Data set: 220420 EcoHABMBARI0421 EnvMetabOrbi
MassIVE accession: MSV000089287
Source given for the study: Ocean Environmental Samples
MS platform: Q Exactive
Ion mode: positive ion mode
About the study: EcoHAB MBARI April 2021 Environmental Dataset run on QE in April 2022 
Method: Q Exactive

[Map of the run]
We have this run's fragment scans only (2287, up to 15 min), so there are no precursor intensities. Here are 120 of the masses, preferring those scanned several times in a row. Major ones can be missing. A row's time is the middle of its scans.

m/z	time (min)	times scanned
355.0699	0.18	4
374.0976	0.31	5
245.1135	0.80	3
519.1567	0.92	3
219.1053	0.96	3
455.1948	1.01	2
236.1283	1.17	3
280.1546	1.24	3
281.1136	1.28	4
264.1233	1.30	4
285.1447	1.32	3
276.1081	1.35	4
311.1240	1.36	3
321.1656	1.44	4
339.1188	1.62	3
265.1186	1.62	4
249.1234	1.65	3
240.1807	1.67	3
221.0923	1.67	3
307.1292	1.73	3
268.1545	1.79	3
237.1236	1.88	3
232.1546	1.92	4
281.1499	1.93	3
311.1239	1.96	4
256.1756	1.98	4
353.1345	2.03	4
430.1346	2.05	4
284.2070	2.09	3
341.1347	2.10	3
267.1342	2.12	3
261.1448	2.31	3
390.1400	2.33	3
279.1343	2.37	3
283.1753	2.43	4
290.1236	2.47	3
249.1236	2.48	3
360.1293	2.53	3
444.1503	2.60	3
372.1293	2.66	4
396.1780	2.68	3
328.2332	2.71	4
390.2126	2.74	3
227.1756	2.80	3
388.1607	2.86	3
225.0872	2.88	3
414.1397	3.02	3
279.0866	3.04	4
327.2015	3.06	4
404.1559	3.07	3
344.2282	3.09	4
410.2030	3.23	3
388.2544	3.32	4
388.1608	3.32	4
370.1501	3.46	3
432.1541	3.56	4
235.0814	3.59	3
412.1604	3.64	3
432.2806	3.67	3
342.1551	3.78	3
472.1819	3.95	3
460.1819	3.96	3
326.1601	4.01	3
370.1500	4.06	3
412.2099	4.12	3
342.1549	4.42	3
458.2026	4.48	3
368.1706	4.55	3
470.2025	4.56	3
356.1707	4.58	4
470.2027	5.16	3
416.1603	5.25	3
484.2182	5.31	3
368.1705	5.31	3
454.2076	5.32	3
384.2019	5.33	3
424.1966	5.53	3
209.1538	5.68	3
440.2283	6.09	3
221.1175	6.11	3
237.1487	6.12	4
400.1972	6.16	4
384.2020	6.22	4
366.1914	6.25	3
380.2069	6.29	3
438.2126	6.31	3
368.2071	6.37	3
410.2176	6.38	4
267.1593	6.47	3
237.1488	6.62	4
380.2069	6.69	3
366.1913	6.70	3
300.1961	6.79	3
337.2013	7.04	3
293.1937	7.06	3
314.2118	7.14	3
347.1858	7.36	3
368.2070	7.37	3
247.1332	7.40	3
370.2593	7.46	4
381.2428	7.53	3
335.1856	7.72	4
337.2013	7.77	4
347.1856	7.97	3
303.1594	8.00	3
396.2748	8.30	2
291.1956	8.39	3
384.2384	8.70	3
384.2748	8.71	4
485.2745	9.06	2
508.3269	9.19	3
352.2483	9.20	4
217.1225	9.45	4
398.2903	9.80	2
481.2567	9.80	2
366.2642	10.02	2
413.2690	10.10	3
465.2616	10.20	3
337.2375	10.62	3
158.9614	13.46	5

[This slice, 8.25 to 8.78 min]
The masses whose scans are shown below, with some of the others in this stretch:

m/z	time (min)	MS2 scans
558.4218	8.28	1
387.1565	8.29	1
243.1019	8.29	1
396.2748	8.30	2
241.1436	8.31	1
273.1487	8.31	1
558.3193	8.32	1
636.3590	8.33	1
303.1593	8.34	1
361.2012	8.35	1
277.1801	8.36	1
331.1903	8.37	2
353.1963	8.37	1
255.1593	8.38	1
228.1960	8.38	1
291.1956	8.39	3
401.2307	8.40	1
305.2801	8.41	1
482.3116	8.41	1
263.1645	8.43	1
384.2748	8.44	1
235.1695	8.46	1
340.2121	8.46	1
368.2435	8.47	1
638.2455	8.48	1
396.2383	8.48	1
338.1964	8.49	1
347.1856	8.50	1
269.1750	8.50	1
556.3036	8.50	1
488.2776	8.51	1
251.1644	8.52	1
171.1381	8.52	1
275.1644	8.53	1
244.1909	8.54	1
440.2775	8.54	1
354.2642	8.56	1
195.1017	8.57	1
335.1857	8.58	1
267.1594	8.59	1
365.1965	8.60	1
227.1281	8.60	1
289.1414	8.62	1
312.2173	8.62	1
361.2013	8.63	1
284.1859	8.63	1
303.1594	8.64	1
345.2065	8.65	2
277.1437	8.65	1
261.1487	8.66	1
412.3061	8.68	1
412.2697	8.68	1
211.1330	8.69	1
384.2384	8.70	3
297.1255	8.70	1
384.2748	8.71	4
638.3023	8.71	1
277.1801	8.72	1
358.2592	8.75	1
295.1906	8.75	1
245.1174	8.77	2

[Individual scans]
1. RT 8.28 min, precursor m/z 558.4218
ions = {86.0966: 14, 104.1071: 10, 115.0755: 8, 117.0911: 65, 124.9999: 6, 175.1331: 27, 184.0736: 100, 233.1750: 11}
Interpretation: Fragments with one fitting formula: 117.0911 C6H13O2+, 115.0755 C6H11O2+, 104.1071 C5H14NO+, 86.0966 C5H12N+.

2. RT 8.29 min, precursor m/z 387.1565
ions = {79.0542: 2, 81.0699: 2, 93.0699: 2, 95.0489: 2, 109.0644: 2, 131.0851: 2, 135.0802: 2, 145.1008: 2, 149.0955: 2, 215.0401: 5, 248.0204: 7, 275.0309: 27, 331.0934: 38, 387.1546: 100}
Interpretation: Ion formula probably C21H27N2OS2+.
Fragment ions:
  387.1546 = C21H27N2OS2+ precursor
  331.0934 = C17H19N2OS2+
  275.0309 = C13H11N2OS2+
  248.0204 = C12H10NOS2+
  215.0401 = C12H9NOS+•
  149.0955 = C10H13O+
  145.1008 = C11H13+
  135.0802 = C9H11O+
  131.0851 = C10H11+
  109.0644 = C7H9O+
  95.0489 = C6H7O+
  93.0699 = C7H9+
  81.0699 = C6H9+
  79.0542 = C6H7+

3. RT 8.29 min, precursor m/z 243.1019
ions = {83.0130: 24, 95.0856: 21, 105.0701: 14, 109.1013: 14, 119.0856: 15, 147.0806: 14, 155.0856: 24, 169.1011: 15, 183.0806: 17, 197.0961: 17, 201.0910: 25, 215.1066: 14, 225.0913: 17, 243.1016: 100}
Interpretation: Composition C15H15O3+; not identified further.
Fragment ions:
  243.1016 = C15H15O3+ precursor
  225.0913 = C15H13O2+
  215.1066 = C14H15O2+
  201.0910 = C13H13O2+
  197.0961 = C14H13O+
  183.0806 = C13H11O+
  169.1011 = C13H13+
  155.0856 = C12H11+
  147.0806 = C10H11O+
  119.0856 = C9H11+
  105.0701 = C8H9+
  95.0856 = C7H11+
  83.0130 = C4H3O2+

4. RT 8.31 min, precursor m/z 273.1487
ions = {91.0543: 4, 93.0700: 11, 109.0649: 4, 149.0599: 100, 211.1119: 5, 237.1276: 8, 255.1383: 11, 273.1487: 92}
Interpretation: Composition C17H21O3+; not identified further.
Fragment ions:
  273.1487 = C17H21O3+ precursor
  255.1383 = C17H19O2+
  237.1276 = C17H17O+
  211.1119 = C15H15O+
  149.0599 = C9H9O2+
  109.0649 = C7H9O+
  93.0700 = C7H9+
  91.0543 = C7H7+

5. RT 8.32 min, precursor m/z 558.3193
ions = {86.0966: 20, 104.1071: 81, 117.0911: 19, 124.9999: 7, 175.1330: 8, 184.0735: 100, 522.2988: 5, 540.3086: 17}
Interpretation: A weak lead: LPC 20:5;O, C28H48NO8P, [M+H]+.
Fragment ions:
  540.3086 = C28H47NO7P+
  522.2988 = C28H45NO6P+
  184.0735 = C5H15NO4P+
  175.1330 = C9H19O3+
  124.9999 = C2H6O4P+
  117.0911 = C6H13O2+
  104.1071 = C5H14NO+
  86.0966 = C5H12N+

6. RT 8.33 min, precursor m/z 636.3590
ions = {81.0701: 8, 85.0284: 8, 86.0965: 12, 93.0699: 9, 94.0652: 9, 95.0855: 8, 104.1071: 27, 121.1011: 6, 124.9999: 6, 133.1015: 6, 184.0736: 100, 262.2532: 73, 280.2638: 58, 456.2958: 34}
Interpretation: Losses from the precursor: C6H12O6 to 456.2958. Fragments with one fitting formula: 121.1011 C9H13+, 104.1071 C5H14NO+, 95.0855 C7H11+, 94.0652 C6H8N+, 93.0699 C7H9+, 86.0965 C5H12N+, 85.0284 C4H5O2+, 81.0701 C6H9+. Commonly read as 104.1071 (choline), though other structures fit.

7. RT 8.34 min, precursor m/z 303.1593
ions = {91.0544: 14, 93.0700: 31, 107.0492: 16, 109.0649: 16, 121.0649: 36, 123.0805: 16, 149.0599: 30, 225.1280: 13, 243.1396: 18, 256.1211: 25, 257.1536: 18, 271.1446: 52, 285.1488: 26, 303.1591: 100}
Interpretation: Composition C18H23O4+; not identified further.
Fragment ions:
  303.1591 = C18H23O4+ precursor
  285.1488 = C18H21O3+
  257.1536 = C17H21O2+
  225.1280 = C16H17O+
  149.0599 = C9H9O2+
  123.0805 = C8H11O+
  121.0649 = C8H9O+
  109.0649 = C7H9O+
  107.0492 = C7H7O+
  93.0700 = C7H9+
  91.0544 = C7H7+

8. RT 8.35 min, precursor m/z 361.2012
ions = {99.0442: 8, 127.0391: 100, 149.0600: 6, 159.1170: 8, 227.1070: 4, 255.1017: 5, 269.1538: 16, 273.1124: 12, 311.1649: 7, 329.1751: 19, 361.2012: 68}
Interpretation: Composition C21H29O5+; not identified further.
Fragment ions:
  361.2012 = C21H29O5+ precursor
  329.1751 = C20H25O4+
  311.1649 = C20H23O3+
  273.1124 = C16H17O4+
  269.1538 = C18H21O2+
  227.1070 = C15H15O2+
  159.1170 = C12H15+
  149.0600 = C9H9O2+
  127.0391 = C6H7O3+
  99.0442 = C5H7O2+

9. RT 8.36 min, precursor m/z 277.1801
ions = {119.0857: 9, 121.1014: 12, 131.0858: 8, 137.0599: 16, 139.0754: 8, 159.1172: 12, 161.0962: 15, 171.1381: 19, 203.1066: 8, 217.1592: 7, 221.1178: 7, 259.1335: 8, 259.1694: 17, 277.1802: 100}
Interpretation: Composition C17H25O3+; not identified further. This scan alone may not settle the call.
Fragment ions:
  277.1802 = C17H25O3+ precursor
  259.1694 = C17H23O2+
  221.1178 = C13H17O3+
  217.1592 = C15H21O+
  203.1066 = C13H15O2+
  171.1381 = C10H19O2+
  161.0962 = C11H13O+
  159.1172 = C12H15+
  139.0754 = C8H11O2+
  137.0599 = C8H9O2+
  131.0858 = C10H11+
  121.1014 = C9H13+
  119.0857 = C9H11+

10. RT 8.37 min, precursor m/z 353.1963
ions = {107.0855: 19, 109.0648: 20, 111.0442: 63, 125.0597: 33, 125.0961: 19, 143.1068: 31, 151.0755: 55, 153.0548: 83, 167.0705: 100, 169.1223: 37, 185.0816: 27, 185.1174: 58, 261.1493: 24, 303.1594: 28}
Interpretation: Composition C19H29O6+; not identified further.
Fragment ions:
  303.1594 = C18H23O4+
  261.1493 = C16H21O3+
  185.1174 = C10H17O3+
  185.0816 = C9H13O4+
  169.1223 = C10H17O2+
  167.0705 = C9H11O3+
  153.0548 = C8H9O3+
  151.0755 = C9H11O2+
  143.1068 = C8H15O2+
  125.0961 = C8H13O+
  125.0597 = C7H9O2+
  111.0442 = C6H7O2+
  109.0648 = C7H9O+
  107.0855 = C8H11+

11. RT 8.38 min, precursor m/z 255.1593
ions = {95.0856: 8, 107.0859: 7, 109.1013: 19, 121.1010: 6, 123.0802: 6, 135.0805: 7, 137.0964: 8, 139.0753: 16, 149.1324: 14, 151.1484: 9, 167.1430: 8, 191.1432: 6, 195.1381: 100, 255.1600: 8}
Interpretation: Composition C14H23O4+; not identified further.
Fragment ions:
  255.1600 = C14H23O4+ precursor
  195.1381 = C12H19O2+
  191.1432 = C13H19O+
  167.1430 = C11H19O+
  151.1484 = C11H19+
  149.1324 = C11H17+
  139.0753 = C8H11O2+
  137.0964 = C9H13O+
  135.0805 = C9H11O+
  123.0802 = C8H11O+
  121.1010 = C9H13+
  109.1013 = C8H13+
  107.0859 = C8H11+
  95.0856 = C7H11+

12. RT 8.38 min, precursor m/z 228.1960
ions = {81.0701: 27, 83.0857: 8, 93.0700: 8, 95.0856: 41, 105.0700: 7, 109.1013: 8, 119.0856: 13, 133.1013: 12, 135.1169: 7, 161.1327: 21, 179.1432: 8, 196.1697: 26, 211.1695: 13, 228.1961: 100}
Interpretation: Composition C13H26NO2+; not identified further.
Fragment ions:
  228.1961 = C13H26NO2+ precursor
  211.1695 = C13H23O2+
  196.1697 = C12H22NO+
  179.1432 = C12H19O+
  161.1327 = C12H17+
  135.1169 = C10H15+
  119.0856 = C9H11+
  109.1013 = C8H13+
  105.0700 = C8H9+
  95.0856 = C7H11+
  93.0700 = C7H9+
  83.0857 = C6H11+
  81.0701 = C6H9+

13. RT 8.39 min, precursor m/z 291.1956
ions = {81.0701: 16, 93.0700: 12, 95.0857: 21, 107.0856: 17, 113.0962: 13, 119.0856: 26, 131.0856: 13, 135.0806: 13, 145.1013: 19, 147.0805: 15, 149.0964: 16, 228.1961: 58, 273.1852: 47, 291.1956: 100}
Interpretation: Composition C18H27O3+; not identified further.
Fragment ions:
  291.1956 = C18H27O3+ precursor
  273.1852 = C18H25O2+
  149.0964 = C10H13O+
  147.0805 = C10H11O+
  145.1013 = C11H13+
  135.0806 = C9H11O+
  131.0856 = C10H11+
  119.0856 = C9H11+
  113.0962 = C7H13O+
  107.0856 = C8H11+
  95.0857 = C7H11+
  93.0700 = C7H9+
  81.0701 = C6H9+

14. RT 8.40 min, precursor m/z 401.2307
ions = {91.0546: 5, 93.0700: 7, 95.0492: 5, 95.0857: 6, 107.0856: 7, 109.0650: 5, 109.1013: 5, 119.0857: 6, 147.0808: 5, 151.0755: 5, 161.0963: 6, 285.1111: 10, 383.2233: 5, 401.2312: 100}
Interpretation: Ion formula probably C22H34NaO5+. This ion alone may not settle the call.
Fragment ions:
  401.2312 = C22H34NaO5+ precursor
  161.0963 = C11H13O+
  151.0755 = C9H11O2+
  147.0808 = C10H11O+
  119.0857 = C9H11+
  109.1013 = C8H13+
  109.0650 = C7H9O+
  107.0856 = C8H11+
  95.0857 = C7H11+
  95.0492 = C6H7O+
  93.0700 = C7H9+
  91.0546 = C7H7+

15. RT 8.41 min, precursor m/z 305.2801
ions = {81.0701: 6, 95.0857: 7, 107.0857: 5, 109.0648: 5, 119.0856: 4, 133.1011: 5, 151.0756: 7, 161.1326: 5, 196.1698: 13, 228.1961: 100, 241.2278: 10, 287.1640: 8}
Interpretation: Formula candidates: C16H37N2O3+, score 0.21. Fragments with one fitting formula: 95.0857 C7H11+, 81.0701 C6H9+.

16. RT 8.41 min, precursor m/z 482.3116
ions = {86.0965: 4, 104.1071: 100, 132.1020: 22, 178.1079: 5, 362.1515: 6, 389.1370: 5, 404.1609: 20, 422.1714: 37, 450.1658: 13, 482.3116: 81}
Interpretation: Ion formula probably C26H44NO7+. This scan alone may not settle the call.
Fragment ions:
  482.3116 = C26H44NO7+ precursor
  178.1079 = C7H16NO4+
  132.1020 = C6H14NO2+
  104.1071 = C5H14NO+
  86.0965 = C5H12N+

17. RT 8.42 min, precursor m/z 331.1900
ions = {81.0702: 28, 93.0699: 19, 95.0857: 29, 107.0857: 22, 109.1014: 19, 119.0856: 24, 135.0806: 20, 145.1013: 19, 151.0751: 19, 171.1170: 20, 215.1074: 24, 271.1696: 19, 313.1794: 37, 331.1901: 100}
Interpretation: Composition C20H27O4+; not identified further.
Fragment ions:
  331.1901 = C20H27O4+ precursor
  313.1794 = C20H25O3+
  271.1696 = C18H23O2+
  215.1074 = C14H15O2+
  171.1170 = C13H15+
  151.0751 = C9H11O2+
  145.1013 = C11H13+
  135.0806 = C9H11O+
  119.0856 = C9H11+
  109.1014 = C8H13+
  107.0857 = C8H11+
  95.0857 = C7H11+
  93.0699 = C7H9+
  81.0702 = C6H9+

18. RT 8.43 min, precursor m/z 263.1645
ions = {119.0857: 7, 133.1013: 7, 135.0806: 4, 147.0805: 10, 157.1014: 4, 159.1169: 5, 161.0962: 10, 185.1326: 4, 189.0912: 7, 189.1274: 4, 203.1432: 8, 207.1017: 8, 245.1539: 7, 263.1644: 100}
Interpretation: Composition C16H23O3+; not identified further.
Fragment ions:
  263.1644 = C16H23O3+ precursor
  245.1539 = C16H21O2+
  207.1017 = C12H15O3+
  203.1432 = C14H19O+
  189.1274 = C13H17O+
  189.0912 = C12H13O2+
  185.1326 = C14H17+
  161.0962 = C11H13O+
  159.1169 = C12H15+
  157.1014 = C12H13+
  147.0805 = C10H11O+
  135.0806 = C9H11O+
  119.0857 = C9H11+

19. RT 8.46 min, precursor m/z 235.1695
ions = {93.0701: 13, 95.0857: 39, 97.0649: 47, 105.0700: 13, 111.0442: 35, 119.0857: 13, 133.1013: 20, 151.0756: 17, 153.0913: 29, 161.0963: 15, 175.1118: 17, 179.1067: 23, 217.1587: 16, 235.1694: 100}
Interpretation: Likely formula C15H22O2 ([M+H]+, ion C15H23O2+).
Fragment ions:
  235.1694 = C15H23O2+ precursor
  217.1587 = C15H21O+
  179.1067 = C11H15O2+
  175.1118 = C12H15O+
  161.0963 = C11H13O+
  153.0913 = C9H13O2+
  151.0756 = C9H11O2+
  119.0857 = C9H11+
  111.0442 = C6H7O2+
  105.0700 = C8H9+
  97.0649 = C6H9O+
  95.0857 = C7H11+
  93.0701 = C7H9+

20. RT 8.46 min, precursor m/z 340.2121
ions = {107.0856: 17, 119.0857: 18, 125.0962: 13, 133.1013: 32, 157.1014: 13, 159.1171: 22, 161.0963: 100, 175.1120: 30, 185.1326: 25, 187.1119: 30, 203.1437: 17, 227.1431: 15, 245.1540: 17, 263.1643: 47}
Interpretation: Composition C18H30NO5+; not identified further.
Fragment ions:
  263.1643 = C16H23O3+
  245.1540 = C16H21O2+
  227.1431 = C16H19O+
  203.1437 = C14H19O+
  187.1119 = C13H15O+
  185.1326 = C14H17+
  175.1120 = C12H15O+
  161.0963 = C11H13O+
  159.1171 = C12H15+
  157.1014 = C12H13+
  125.0962 = C8H13O+
  119.0857 = C9H11+
  107.0856 = C8H11+

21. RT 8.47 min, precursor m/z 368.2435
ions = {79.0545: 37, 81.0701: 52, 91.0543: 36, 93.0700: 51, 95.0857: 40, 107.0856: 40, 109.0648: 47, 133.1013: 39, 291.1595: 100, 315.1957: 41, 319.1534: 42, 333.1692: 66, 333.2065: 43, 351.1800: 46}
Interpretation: Likely formula C20H30O5 ([M+NH4]+, ion C20H34NO5+).
Fragment ions:
  333.2065 = C20H29O4+
  315.1957 = C20H27O3+
  291.1595 = C17H23O4+
  109.0648 = C7H9O+
  107.0856 = C8H11+
  95.0857 = C7H11+
  93.0700 = C7H9+
  91.0543 = C7H7+
  81.0701 = C6H9+
  79.0545 = C6H7+

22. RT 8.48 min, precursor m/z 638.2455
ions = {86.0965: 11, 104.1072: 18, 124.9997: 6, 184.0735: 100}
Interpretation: Fragments with one fitting formula: 104.1072 C5H14NO+, 86.0965 C5H12N+. Commonly read as 104.1072 (choline), though other structures fit.

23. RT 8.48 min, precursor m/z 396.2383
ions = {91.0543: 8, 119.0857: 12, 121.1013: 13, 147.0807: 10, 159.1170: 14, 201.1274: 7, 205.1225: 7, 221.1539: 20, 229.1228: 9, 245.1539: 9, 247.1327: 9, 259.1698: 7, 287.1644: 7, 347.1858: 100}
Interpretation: Likely formula C21H30O6 ([M+NH4]+, ion C21H34NO6+).
Fragment ions:
  347.1858 = C20H27O5+
  287.1644 = C18H23O3+
  259.1698 = C17H23O2+
  247.1327 = C15H19O3+
  245.1539 = C16H21O2+
  221.1539 = C14H21O2+
  205.1225 = C13H17O2+
  201.1274 = C14H17O+
  159.1170 = C12H15+
  147.0807 = C10H11O+
  121.1013 = C9H13+
  119.0857 = C9H11+
  91.0543 = C7H7+

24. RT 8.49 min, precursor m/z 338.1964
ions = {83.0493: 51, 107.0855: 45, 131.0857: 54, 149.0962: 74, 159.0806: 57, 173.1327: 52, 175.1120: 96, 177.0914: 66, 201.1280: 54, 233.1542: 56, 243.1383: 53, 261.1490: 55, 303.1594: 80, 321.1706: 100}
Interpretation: Likely formula C18H24O5 ([M+NH4]+, ion C18H28NO5+).
Fragment ions:
  321.1706 = C18H25O5+
  303.1594 = C18H23O4+
  261.1490 = C16H21O3+
  243.1383 = C16H19O2+
  233.1542 = C15H21O2+
  201.1280 = C14H17O+
  177.0914 = C11H13O2+
  175.1120 = C12H15O+
  173.1327 = C13H17+
  159.0806 = C11H11O+
  149.0962 = C10H13O+
  131.0857 = C10H11+
  107.0855 = C8H11+
  83.0493 = C5H7O+

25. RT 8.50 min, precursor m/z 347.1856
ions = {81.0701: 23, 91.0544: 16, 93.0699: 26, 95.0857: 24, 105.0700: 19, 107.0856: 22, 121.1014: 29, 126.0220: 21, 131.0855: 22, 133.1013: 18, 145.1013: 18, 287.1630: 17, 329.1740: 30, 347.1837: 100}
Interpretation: Composition C20H27O5+; not identified further.
Fragment ions:
  347.1837 = C20H27O5+ precursor
  145.1013 = C11H13+
  131.0855 = C10H11+
  121.1014 = C9H13+
  107.0856 = C8H11+
  105.0700 = C8H9+
  95.0857 = C7H11+
  93.0699 = C7H9+
  91.0544 = C7H7+
  81.0701 = C6H9+

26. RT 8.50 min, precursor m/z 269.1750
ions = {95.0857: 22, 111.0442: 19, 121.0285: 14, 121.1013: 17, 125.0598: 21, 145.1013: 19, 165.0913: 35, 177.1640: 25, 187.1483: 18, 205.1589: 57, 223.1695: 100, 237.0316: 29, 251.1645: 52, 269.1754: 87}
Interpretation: Likely formula C15H24O4 ([M+H]+, ion C15H25O4+).
Fragment ions:
  269.1754 = C15H25O4+ precursor
  251.1645 = C15H23O3+
  223.1695 = C14H23O2+
  205.1589 = C14H21O+
  187.1483 = C14H19+
  177.1640 = C13H21+
  165.0913 = C10H13O2+
  145.1013 = C11H13+
  125.0598 = C7H9O2+
  121.1013 = C9H13+
  121.0285 = C7H5O2+
  111.0442 = C6H7O2+
  95.0857 = C7H11+

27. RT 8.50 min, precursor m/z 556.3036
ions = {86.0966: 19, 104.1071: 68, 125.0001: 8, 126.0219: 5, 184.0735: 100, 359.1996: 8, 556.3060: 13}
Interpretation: Likely formula C28H46NO8P ([M+H]+, ion C28H47NO8P+). Class: Glycerophospholipids.
Fragment ions:
  556.3060 = C28H47NO8P+ precursor
  359.1996 = C18H32O5P+
  184.0735 = C5H15NO4P+
  125.0001 = C2H6O4P+
  104.1071 = C5H14NO+
  86.0966 = C5H12N+

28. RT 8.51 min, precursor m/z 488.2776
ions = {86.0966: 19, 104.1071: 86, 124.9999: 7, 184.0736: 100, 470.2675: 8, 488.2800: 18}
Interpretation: Fragments are those of a lysophosphatidylcholine. Mass fits LPC 16:4, C24H42NO7P, as [M+H]+.
Fragment ions:
  488.2800 = C24H43NO7P+ precursor
  470.2675 = C24H41NO6P+
  184.0736 = C5H15NO4P+
  124.9999 = C2H6O4P+
  104.1071 = C5H14NO+
  86.0966 = C5H12N+

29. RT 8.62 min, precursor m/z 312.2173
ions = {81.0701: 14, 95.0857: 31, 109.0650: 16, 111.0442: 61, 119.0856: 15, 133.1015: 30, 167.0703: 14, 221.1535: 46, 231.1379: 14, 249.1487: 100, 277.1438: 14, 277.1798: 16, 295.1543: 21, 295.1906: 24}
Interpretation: Likely formula C17H26O4 ([M+NH4]+, ion C17H30NO4+).
Fragment ions:
  295.1906 = C17H27O4+
  277.1798 = C17H25O3+
  249.1487 = C15H21O3+
  231.1379 = C15H19O2+
  221.1535 = C14H21O2+
  167.0703 = C9H11O3+
  119.0856 = C9H11+
  111.0442 = C6H7O2+
  109.0650 = C7H9O+
  95.0857 = C7H11+
  81.0701 = C6H9+

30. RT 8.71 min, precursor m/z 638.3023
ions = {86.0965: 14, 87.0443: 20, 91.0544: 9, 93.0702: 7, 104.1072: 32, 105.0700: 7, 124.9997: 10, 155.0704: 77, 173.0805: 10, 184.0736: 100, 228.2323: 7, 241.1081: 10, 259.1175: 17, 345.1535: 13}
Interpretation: Fragments with one fitting formula: 155.0704 C8H11O3+, 105.0700 C8H9+, 104.1072 C5H14NO+, 93.0702 C7H9+, 91.0544 C7H7+, 87.0443 C4H7O2+, 86.0965 C5H12N+. Commonly read as 104.1072 (choline), though other structures fit.

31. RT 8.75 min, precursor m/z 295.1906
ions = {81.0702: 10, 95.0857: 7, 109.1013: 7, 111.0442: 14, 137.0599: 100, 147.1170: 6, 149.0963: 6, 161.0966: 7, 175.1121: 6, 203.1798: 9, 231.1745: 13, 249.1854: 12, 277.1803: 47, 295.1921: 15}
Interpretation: Composition C17H27O4+; not identified further.
Fragment ions:
  295.1921 = C17H27O4+ precursor
  277.1803 = C17H25O3+
  249.1854 = C16H25O2+
  231.1745 = C16H23O+
  203.1798 = C15H23+
  175.1121 = C12H15O+
  161.0966 = C11H13O+
  149.0963 = C10H13O+
  147.1170 = C11H15+
  137.0599 = C8H9O2+
  111.0442 = C6H7O2+
  109.1013 = C8H13+
  95.0857 = C7H11+
  81.0702 = C6H9+

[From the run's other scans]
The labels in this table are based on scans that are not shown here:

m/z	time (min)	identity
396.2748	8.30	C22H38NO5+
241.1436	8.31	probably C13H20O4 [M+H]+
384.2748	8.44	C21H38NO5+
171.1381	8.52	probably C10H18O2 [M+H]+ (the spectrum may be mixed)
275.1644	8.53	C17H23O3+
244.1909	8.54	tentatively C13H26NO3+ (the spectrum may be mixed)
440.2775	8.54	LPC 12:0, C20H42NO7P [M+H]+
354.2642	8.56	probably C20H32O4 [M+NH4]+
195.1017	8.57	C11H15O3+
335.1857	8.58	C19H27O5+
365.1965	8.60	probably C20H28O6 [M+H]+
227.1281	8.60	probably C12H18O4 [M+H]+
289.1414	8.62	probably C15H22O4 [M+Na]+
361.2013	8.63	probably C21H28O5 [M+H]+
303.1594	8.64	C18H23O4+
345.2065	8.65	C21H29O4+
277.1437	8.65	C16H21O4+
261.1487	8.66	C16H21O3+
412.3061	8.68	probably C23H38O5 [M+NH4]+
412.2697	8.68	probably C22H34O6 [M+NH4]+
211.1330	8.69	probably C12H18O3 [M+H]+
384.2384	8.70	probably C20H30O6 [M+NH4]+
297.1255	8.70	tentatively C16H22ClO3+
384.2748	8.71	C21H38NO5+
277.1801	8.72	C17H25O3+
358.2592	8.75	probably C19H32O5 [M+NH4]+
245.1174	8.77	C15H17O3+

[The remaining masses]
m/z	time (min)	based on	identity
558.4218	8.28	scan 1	unknown
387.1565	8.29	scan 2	tentatively C21H27N2OS2+
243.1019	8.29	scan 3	C15H15O3+
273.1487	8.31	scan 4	C17H21O3+
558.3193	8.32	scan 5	tentatively LPC 20:5;O, C28H48NO8P [M+H]+
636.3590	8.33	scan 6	unknown
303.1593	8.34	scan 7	C18H23O4+
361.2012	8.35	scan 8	C21H29O5+
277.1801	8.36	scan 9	probably C17H25O3+
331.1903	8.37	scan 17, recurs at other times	C20H27O4+ (perhaps background, or a peak's tail)
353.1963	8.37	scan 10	C19H29O6+
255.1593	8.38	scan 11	C14H23O4+
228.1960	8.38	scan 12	C13H26NO2+
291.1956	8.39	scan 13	C18H27O3+
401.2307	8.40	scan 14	tentatively C22H34NaO5+
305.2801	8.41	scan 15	unknown
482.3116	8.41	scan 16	tentatively C26H44NO7+
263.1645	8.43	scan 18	C16H23O3+
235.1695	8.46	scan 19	probably C15H22O2 [M+H]+
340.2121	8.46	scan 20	C18H30NO5+
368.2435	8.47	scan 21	probably C20H30O5 [M+NH4]+
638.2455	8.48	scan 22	unknown
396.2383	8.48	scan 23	probably C21H30O6 [M+NH4]+
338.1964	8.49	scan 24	probably C18H24O5 [M+NH4]+
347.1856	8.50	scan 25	C20H27O5+
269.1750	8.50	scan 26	probably C15H24O4 [M+H]+
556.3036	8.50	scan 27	probably C28H46NO8P [M+H]+
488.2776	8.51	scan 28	LPC 16:4, C24H42NO7P [M+H]+
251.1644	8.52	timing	probably [M+H-H2O]+ of the molecule that gives 269.1750 (C15H24O4)
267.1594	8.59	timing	probably [M+H]+ of the molecule that gives 289.1414 (C15H22O4)
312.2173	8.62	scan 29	probably C17H26O4 [M+NH4]+
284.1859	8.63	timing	probably [M+NH4]+ of the molecule that gives 289.1414 (C15H22O4)
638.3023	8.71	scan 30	unknown
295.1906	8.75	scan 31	C17H27O4+

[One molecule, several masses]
- At 8.50 min, 2 masses probably come from one molecule, C15H24O4: 269.1750 [M+H]+ and 251.1644 [M+H-H2O]+.
- At 8.62 min, 3 masses probably come from one molecule, C15H22O4: 289.1414 [M+Na]+, 267.1594 [M+H]+ and 284.1859 [M+NH4]+.